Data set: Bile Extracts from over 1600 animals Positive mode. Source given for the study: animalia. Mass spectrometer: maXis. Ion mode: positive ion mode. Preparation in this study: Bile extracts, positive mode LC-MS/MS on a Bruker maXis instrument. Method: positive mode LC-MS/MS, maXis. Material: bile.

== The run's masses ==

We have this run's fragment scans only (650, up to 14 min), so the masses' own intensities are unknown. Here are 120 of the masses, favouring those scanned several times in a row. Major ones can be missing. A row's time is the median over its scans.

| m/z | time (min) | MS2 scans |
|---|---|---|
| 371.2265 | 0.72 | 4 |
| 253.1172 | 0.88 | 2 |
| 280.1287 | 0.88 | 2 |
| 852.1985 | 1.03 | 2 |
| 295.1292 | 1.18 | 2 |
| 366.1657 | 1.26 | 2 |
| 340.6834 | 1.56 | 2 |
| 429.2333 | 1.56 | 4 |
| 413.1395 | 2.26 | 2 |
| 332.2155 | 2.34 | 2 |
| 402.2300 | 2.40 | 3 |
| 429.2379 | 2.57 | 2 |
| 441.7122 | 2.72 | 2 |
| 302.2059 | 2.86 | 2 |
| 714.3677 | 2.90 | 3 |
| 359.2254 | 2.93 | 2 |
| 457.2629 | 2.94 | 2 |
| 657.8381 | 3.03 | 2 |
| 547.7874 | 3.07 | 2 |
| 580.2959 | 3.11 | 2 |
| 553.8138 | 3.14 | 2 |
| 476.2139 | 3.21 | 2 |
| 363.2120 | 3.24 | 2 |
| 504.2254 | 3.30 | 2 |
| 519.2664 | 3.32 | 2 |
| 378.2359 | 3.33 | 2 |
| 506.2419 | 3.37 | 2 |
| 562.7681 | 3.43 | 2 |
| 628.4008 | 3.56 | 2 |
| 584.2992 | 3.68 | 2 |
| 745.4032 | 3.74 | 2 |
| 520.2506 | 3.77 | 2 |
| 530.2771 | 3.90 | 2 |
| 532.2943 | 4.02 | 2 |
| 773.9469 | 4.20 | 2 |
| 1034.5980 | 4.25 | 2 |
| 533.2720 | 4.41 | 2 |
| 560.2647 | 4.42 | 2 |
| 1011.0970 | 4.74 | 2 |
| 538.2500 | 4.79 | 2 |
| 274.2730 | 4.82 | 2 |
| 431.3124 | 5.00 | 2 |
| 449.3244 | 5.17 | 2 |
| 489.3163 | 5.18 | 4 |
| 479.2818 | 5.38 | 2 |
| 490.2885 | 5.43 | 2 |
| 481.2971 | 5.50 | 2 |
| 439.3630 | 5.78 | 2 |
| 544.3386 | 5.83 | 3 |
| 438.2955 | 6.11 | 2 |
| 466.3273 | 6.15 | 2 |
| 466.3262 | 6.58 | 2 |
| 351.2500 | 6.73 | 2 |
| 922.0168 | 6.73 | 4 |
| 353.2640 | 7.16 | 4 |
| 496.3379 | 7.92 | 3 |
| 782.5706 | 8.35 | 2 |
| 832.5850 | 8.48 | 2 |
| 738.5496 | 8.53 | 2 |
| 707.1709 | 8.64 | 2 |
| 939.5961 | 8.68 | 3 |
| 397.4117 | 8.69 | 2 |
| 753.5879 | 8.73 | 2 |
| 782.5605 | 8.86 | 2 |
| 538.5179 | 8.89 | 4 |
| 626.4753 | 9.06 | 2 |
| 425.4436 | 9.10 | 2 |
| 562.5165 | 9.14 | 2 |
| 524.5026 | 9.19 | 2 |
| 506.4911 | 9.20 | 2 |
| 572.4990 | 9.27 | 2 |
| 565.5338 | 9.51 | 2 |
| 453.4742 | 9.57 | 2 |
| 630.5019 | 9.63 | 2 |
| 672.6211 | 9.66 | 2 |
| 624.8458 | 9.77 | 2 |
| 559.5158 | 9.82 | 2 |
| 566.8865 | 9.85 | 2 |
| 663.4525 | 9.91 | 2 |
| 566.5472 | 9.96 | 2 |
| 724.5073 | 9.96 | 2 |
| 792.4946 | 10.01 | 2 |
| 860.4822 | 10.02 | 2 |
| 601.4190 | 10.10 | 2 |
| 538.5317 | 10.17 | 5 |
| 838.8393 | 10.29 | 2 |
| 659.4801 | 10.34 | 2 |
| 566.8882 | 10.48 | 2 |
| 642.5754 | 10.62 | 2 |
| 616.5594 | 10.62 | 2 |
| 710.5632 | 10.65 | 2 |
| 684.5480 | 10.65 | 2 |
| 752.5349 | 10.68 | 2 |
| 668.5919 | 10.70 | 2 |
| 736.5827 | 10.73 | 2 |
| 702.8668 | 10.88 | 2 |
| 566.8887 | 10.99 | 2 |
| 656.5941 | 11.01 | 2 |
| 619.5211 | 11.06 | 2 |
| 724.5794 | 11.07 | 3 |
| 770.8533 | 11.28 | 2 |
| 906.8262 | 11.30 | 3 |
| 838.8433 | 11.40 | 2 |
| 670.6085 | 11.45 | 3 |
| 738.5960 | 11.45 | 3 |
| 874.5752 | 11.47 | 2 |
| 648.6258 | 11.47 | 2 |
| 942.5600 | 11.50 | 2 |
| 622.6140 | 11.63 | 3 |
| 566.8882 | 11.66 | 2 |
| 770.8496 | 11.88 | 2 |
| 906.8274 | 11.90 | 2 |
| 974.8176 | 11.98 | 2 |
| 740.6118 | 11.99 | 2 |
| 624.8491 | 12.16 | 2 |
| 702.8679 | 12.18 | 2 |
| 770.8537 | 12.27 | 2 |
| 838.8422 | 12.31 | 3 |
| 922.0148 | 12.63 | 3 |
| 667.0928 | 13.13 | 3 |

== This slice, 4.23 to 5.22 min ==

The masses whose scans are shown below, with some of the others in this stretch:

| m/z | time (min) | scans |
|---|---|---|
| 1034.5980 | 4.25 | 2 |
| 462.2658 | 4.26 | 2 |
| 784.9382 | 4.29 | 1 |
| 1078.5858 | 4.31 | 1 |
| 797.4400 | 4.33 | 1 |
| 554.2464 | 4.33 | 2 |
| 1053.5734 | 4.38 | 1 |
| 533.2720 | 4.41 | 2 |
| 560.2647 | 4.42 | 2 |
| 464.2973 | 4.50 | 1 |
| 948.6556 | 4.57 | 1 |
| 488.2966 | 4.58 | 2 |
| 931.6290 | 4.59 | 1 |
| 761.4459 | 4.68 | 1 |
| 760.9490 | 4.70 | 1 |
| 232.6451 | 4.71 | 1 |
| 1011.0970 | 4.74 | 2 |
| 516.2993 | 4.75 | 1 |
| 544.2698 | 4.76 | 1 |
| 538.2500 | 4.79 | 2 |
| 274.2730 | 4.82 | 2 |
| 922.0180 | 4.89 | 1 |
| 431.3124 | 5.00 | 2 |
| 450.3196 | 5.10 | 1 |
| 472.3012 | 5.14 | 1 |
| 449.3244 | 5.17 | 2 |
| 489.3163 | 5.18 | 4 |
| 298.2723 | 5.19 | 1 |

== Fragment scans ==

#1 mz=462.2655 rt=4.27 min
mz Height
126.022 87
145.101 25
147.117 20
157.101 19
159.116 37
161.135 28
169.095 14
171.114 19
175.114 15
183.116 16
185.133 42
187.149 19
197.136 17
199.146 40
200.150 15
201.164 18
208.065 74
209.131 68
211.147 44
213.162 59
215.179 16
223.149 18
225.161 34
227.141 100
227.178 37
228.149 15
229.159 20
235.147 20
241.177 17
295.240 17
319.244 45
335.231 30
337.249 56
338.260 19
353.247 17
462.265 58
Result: Ion formula probably C26H40NO4S+. This scan alone may not settle the call. Estimated probability 0.80.
Assigned peaks:
462.265 C26H40NO4S+ precursor
337.249 C24H33O+
295.240 C22H31+
241.177 C14H25O3+
235.147 C18H19+
229.159 C16H21O+
227.178 C17H23+
227.141 C16H19O+
225.161 C17H21+
215.179 C16H23+
213.162 C16H21+
211.147 C16H19+
209.131 C16H17+
208.065 C7H14NO4S+
201.164 C15H21+
199.146 C15H19+
197.136 C12H21S+
185.133 C14H17+
183.116 C14H15+
175.114 C9H19OS+
161.135 C9H21S+
159.116 C12H15+
157.101 C12H13+
147.117 C11H15+
145.101 C11H13+
126.022 C2H8NO3S+

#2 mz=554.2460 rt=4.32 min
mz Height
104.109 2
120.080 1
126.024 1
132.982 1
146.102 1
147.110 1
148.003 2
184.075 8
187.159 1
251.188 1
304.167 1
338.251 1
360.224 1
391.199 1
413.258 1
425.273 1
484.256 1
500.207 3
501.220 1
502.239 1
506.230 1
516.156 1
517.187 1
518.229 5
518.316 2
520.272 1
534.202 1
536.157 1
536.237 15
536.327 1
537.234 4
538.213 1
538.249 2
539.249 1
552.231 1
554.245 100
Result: Formula candidates: C27H42NO7P2+, score 0.79. If right, neutral C27H41NO7P2, [M+H]+. Under C27H42NO7P2+: peaks explained: 538.213 C26H38NO7P2+, 536.237 C27H40NO6P2+, 501.220 C24H39O7P2+, 500.207 C27H36NO4P2+, 120.080 C8H10N+. Losses from the precursor: H2O to 536.237, 2 H2O to 518.229.

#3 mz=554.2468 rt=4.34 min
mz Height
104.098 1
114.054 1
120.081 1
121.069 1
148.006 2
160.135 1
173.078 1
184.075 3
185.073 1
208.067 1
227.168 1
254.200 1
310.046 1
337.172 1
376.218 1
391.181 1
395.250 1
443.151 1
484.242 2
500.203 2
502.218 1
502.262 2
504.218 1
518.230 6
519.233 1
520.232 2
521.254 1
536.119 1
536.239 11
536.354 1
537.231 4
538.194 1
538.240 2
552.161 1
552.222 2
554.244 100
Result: Ion formula probably C29H36N3O8+. This scan alone may not settle the call. Estimated probability 0.73.
Assigned peaks:
554.244 C29H36N3O8+ precursor
536.239 C29H34N3O7+ loss of H2O
518.230 C29H32N3O6+ loss of 2 H2O
502.218 C25H32N3O8+ loss of C4H4
500.203 C25H30N3O8+ loss of C4H6
484.242 C26H34N3O6+ loss of C3H2O2
443.151 C27H23O6+
395.250 C28H31N2+
310.046 C15H8N3O5+
184.075 C12H10NO+
160.135 C8H18NO2+
120.081 C8H10N+
114.054 C5H8NO2+

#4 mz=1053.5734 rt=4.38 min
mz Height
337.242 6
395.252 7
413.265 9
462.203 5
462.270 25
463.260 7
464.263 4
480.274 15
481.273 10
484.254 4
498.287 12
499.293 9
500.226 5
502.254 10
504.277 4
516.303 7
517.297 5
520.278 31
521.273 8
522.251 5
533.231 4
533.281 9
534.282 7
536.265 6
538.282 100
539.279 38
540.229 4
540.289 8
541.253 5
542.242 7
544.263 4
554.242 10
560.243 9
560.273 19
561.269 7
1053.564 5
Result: Ion formula C52H90N2NaO14S2+; adduct and structure open. This scan alone may not settle the call. Some main peaks are unassigned, so the spectrum may be mixed.

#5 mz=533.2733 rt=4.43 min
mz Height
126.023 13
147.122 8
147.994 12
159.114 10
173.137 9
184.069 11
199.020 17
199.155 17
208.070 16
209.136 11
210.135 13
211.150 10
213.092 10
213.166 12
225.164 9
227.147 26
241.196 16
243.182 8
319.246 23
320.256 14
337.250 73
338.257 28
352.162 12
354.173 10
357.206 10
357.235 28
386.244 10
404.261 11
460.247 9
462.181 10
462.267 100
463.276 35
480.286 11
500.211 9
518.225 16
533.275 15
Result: Ion formula probably C27H42NaO9+. This scan alone may not settle the call. Estimated probability 0.73.
Assigned peaks:
533.275 C27H42NaO9+ precursor
357.235 C21H34NaO3+
319.246 C17H35O5+
241.196 C18H25+
225.164 C17H21+
213.092 C14H13O2+
209.136 C9H21O5+
199.020 C6H8NaO6+

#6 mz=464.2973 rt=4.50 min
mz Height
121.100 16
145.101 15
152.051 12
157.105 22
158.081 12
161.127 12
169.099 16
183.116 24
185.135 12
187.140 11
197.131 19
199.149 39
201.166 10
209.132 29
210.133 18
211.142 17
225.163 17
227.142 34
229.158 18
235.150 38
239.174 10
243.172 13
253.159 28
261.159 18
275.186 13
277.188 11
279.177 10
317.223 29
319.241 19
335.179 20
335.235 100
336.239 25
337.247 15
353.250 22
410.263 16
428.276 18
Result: C26H42NO6+; most likely C26H41NO6 as [M+H]+. No structure assigned. This scan alone may not settle the call. Estimated probability 0.87.
Candidates for C26H41NO6 [M+H]+, with the chance of each:
7-oxo-glycodeoxycholate, CC(CCC(=O)NCC(=O)O)C1CCC2C3C(=O)CC4CC(O)CCC4(C)C3CC(O)C12C 0.44
none of these 0.56
Assigned peaks:
428.276 C26H38NO4+ loss of 2 H2O
353.250 C24H33O2+
335.235 C24H31O+
319.241 C24H31+
317.223 C24H29+
279.177 C13H27O6+
275.186 C14H27O5+
253.159 C18H21O+
243.172 C17H23O+
235.150 C18H19+
229.158 C16H21O+
227.142 C16H19O+
225.163 C17H21+
210.133 C8H20NO5+
209.132 C16H17+
199.149 C15H19+
197.131 C15H17+
183.116 C14H15+
169.099 C13H13+
158.081 C7H12NO3+
152.051 C11H6N+
145.101 C11H13+
121.100 C9H13+

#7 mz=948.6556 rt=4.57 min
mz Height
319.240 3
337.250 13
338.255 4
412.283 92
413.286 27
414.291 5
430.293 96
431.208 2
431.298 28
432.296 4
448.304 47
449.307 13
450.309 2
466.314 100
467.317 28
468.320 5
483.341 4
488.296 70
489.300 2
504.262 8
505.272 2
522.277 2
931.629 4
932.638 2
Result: Ion formula probably C52H90N3O12+. Another ion of the same compound would help confirm this. Estimated probability 0.63.
Assigned peaks:
931.629 C52H87N2O12+ loss of NH3

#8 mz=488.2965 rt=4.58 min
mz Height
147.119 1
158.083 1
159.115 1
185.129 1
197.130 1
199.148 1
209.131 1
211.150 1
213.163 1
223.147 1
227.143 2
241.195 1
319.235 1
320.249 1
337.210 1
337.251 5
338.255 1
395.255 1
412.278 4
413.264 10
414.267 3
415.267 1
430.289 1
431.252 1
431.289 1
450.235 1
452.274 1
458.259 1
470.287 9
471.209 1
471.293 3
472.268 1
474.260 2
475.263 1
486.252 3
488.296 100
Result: Ion formula C26H43NNaO6+; adduct and structure open. Estimated probability 1.00. Class: Steroids and steroid derivatives.
Assigned peaks:
488.296 C26H43NNaO6+ precursor
472.268 C25H39NNaO6+ loss of CH4
470.287 C26H41NNaO5+ loss of H2O
430.289 C24H41NNaO4+ loss of C2H2O2
413.264 C24H38NaO4+ loss of C2H5NO2
337.210 C21H30NaO2+
241.195 C18H25+
227.143 C16H19O+
211.150 C16H19+
199.148 C15H19+

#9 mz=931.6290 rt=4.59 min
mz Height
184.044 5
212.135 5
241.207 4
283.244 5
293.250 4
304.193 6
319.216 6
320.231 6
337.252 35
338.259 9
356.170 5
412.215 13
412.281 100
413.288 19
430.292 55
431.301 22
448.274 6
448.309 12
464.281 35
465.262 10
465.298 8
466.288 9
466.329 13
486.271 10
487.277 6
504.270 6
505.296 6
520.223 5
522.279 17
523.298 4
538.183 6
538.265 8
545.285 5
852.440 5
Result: Ion formula probably C52H87N2O12+. Estimated probability 0.80.
Assigned peaks:
545.285 C29H41N2O8+
538.265 C27H40NO10+
523.298 C27H43N2O8+
486.271 C24H40NO9+
466.329 C30H44NO3+
430.292 C26H40NO4+
356.170 C17H26NO7+
337.252 C24H33O+
319.216 C22H27N2+
293.250 C19H33O2+
283.244 C21H31+
184.044 C4H10NO7+

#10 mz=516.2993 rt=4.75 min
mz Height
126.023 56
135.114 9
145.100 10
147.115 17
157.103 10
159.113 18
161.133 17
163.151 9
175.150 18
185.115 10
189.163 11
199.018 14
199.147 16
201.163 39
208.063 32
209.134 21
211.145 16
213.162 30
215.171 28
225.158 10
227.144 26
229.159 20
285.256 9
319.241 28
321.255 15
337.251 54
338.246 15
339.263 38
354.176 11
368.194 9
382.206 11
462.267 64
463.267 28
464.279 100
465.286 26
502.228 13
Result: [M+H]+ of C26H45NO7S; probably Taurocholic acid, CC(CCC(=O)NCCS(=O)(=O)O)C1CCC2C3C(O)CC4CC(O)CCC4(C)C3CC(O)C12C or a near isomer. Estimated probability 0.84. Class: Steroids and steroid derivatives.
Candidates for C26H45NO7S [M+H]+, with the chance of each:
Taurocholic acid, CC(CCC(=O)NCCS(=O)(=O)O)C1CCC2C3C(O)CC4CC(O)CCC4(C)C3CC(O)C12C 0.32
CC(CCC(=O)NCCS(=O)(=O)O)C1CCC2C3(O)CCC4CC(O)CCC4(C)C3CC(O)C12C 0.04
CC(CCC(=O)NCCS(=O)(=O)O)C1CCC2C3C(O)CC4CC(O)CCC4(C)C3C(O)CC12C 0.03
CC(CCC(=O)NCCS(=O)(=O)O)C1CCC2C3CC(O)C4CC(O)CCC4(C)C3CC(O)C12C 0.03
none of these 0.58
Assigned peaks:
462.267 C26H40NO4S+ loss of 3 H2O
382.206 C20H32NO4S+
354.176 C18H28NO4S+
338.246 C23H32NO+
337.251 C24H33O+
321.255 C24H33+
285.256 C21H33+
229.159 C16H21O+
213.162 C16H21+
208.063 C7H14NO4S+
201.163 C15H21+
199.147 C15H19+
189.163 C14H21+
185.115 C10H17O3+
175.150 C10H23S+
161.133 C12H17+
157.103 C9H17S+
147.115 C11H15+
145.100 C11H13+
126.023 C2H8NO3S+

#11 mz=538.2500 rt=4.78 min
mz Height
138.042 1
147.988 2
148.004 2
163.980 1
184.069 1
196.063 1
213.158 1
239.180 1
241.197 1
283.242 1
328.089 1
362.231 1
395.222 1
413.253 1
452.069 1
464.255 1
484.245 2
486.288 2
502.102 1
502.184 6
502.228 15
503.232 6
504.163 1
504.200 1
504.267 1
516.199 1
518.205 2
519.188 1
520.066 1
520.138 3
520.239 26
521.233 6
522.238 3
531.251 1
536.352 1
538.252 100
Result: Formula candidates: C29H36N3O7+, score 0.16. Losses from the precursor: H2O to 520.239, 2 H2O to 502.228.

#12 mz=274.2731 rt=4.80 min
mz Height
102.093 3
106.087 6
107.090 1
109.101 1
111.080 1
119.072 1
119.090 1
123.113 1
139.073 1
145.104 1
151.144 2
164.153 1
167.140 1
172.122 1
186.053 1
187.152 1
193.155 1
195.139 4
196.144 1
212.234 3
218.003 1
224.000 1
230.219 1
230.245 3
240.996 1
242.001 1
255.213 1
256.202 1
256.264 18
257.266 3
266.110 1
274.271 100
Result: C16H36NO2+; most likely C16H35NO2 as [M+H]+. No structure assigned. Estimated probability 0.77.
Candidates, with the chance of each:
Palmitic acid, CCCCCCCCCCCCCCCC(=O)O as [M+NH4]+ 0.11
Lauryldiethanolamine, CCCCCCCCCCCCN(CCO)CCO as [M+H]+ 0.04
none of these 0.85
Assigned peaks:
274.271 C16H36NO2+ precursor
256.264 C16H34NO+ loss of H2O
230.245 C14H32NO+ loss of C2H4O
111.080 C7H11O+
109.101 C8H13+
106.087 C4H12NO2+
102.093 C5H12NO+

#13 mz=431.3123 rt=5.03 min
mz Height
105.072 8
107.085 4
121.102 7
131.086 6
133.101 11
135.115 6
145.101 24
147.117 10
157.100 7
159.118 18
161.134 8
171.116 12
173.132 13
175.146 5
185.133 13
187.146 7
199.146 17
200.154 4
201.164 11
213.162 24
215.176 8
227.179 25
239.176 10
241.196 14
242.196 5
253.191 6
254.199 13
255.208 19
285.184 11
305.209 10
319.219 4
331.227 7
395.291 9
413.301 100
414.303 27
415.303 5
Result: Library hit: CC(CCCC(CO)C(=O)O)C1CCC2C3C(O)CC4CC(O)CCC4(C)C3CC(O)C12C; C27H46O6; [M+H-2H2O]+.
Assigned peaks:
413.301 C27H41O3+ loss of H2O
395.291 C27H39O2+ loss of 2 H2O
331.227 C21H31O3+
305.209 C19H29O3+
285.184 C19H25O2+
255.208 C19H27+
241.196 C18H25+
227.179 C17H23+
213.162 C16H21+
201.164 C15H21+
199.146 C15H19+
187.146 C14H19+
185.133 C14H17+
175.146 C13H19+
173.132 C13H17+
171.116 C13H15+
161.134 C12H17+
159.118 C12H15+
157.100 C12H13+
147.117 C11H15+
145.101 C11H13+
133.101 C10H13+
131.086 C10H11+
121.102 C9H13+
107.085 C8H11+

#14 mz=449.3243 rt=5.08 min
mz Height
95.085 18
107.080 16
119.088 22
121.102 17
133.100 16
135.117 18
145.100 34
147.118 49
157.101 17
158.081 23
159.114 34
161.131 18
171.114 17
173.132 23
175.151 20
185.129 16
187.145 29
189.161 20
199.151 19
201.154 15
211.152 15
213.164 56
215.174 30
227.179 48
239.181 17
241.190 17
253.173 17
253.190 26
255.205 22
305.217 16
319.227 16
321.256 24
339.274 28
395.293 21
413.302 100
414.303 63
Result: Ion formula C27H45O5+; adduct and structure open. This scan alone may not settle the call. Some main peaks are unassigned, so the spectrum may be mixed.

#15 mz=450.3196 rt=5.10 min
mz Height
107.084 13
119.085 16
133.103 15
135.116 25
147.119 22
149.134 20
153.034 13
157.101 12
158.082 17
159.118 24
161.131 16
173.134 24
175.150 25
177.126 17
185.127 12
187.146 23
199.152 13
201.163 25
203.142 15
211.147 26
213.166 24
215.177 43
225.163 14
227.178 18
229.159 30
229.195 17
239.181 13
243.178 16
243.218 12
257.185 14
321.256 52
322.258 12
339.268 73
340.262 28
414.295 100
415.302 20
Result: [M+H]+ of C26H43NO5, probably Glycoursodeoxycholic acid, CC(CCC(=O)NCC(=O)O)C1CCC2C3C(O)CC4CC(O)CCC4(C)C3CCC12C. Estimated probability 0.78. Class: Steroids and steroid derivatives. This scan alone may not settle the call.
Candidates for C26H43NO5 [M+H]+, with the chance of each:
Glycoursodeoxycholic acid, CC(CCC(=O)NCC(=O)O)C1CCC2C3C(O)CC4CC(O)CCC4(C)C3CCC12C 0.78
glycodeoxycholic acid, CC(CCC(=O)NCC(=O)O)C1CCC2C3CCC4CC(O)CCC4(C)C3CC(O)C12C 0.03
none of these 0.19
Assigned peaks:
414.295 C26H40NO3+ loss of 2 H2O
340.262 C23H34NO+
339.268 C24H35O+
321.256 C24H33+
239.181 C18H23+
229.195 C17H25+
229.159 C16H21O+
227.178 C17H23+
225.163 C17H21+
215.177 C16H23+
213.166 C16H21+
211.147 C16H19+
203.142 C14H19O+
201.163 C15H21+
187.146 C14H19+
177.126 C12H17O+
175.150 C13H19+
173.134 C13H17+
161.131 C12H17+
159.118 C12H15+
158.082 C7H12NO3+ (*C(C)CCC(=O)NCC(=O)O)
157.101 C12H13+
135.116 C10H15+
119.085 C9H11+
107.084 C8H11+

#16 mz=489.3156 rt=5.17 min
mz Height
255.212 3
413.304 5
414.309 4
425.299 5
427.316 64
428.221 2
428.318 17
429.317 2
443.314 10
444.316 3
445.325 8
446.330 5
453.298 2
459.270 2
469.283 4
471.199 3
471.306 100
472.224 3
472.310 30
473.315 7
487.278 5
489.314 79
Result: C27H46NaO6+; most likely C27H46O6 as [M+Na]+. No structure assigned. Estimated probability 0.97. Class: Steroids and steroid derivatives.
Candidates for C27H46O6 [M+Na]+, with the chance of each:
CC(CCC(O)C(C)C(=O)O)C1CCC2C3C(O)CC4CC(O)CCC4(C)C3CC(O)C12C 0.07
CC(CCCC(C)(O)C(=O)O)C1CCC2C3C(O)CC4CC(O)CCC4(C)C3CC(O)C12C 0.05
none of these 0.88
Assigned peaks:
489.314 C27H46NaO6+ precursor
471.306 C27H44NaO5+ loss of H2O
445.325 C26H46NaO4+ loss of CO2
443.314 C26H44NaO4+ loss of CH2O2
427.316 C26H44NaO3+ loss of CH2O3
425.299 C26H42NaO3+ loss of CH2O2 + H2O

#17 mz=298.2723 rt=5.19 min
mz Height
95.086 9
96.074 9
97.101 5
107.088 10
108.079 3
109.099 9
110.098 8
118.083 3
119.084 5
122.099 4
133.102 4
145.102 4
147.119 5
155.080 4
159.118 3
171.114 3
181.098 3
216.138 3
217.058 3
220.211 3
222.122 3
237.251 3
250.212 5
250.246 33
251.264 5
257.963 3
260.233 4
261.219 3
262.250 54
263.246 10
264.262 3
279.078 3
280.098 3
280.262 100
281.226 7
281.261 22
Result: C18H36NO2+; most likely C18H35NO2 as [M+H]+. No structure assigned. Estimated probability 0.90.
Assigned peaks:
280.262 C18H34NO+ loss of H2O
262.250 C18H32N+ loss of 2 H2O
145.102 C11H13+
133.102 C10H13+
119.084 C9H11+
97.101 C7H13+
95.086 C7H11+

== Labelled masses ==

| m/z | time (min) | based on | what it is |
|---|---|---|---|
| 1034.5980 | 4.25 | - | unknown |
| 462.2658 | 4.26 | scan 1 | tentatively C26H40NO4S+ |
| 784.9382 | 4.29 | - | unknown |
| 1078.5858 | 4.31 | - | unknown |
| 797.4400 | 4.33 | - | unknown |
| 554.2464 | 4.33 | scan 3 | tentatively C29H36N3O8+ |
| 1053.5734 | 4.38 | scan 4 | probably C52H90N2NaO14S2+ (the spectrum may be mixed) |
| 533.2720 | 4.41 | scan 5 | tentatively C27H42NaO9+ |
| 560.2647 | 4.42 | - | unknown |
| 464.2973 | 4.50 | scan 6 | probably C26H41NO6 [M+H]+ |
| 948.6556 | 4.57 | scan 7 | tentatively C52H90N3O12+ |
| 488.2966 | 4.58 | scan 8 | C26H43NNaO6+ |
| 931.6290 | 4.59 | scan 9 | tentatively C52H87N2O12+ |
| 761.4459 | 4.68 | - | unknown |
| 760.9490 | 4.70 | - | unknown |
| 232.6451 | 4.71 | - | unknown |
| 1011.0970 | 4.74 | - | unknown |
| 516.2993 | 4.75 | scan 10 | likely Taurocholic acid or an isomer, C26H45NO7S [M+H]+ |
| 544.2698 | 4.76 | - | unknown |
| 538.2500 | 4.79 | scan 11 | unknown |
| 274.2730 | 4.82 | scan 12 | probably C16H35NO2 [M+H]+ |
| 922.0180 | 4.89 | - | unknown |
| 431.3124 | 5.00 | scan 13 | putatively CC(CCCC(CO)C(=O)O)C1CCC2C3C(O)CC4CC(O)CCC4(C)C3CC(O)C12C, C27H46O6 [M+H-2H2O]+ |
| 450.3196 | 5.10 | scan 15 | likely Glycoursodeoxycholic acid, C26H43NO5 [M+H]+ |
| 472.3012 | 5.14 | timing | probably [M+Na]+ of the molecule that gives 450.3196 (likely Glycoursodeoxycholic acid) |
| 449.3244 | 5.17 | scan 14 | probably C27H45O5+ (the spectrum may be mixed) |
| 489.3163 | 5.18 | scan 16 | probably C27H46O6 [M+Na]+ |
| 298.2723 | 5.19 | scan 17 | probably C18H35NO2 [M+H]+ |

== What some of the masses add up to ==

- At 5.10 min, 2 masses probably come from one molecule, likely Glycoursodeoxycholic acid (C26H43NO5): 450.3196 [M+H]+ and 472.3012 [M+Na]+.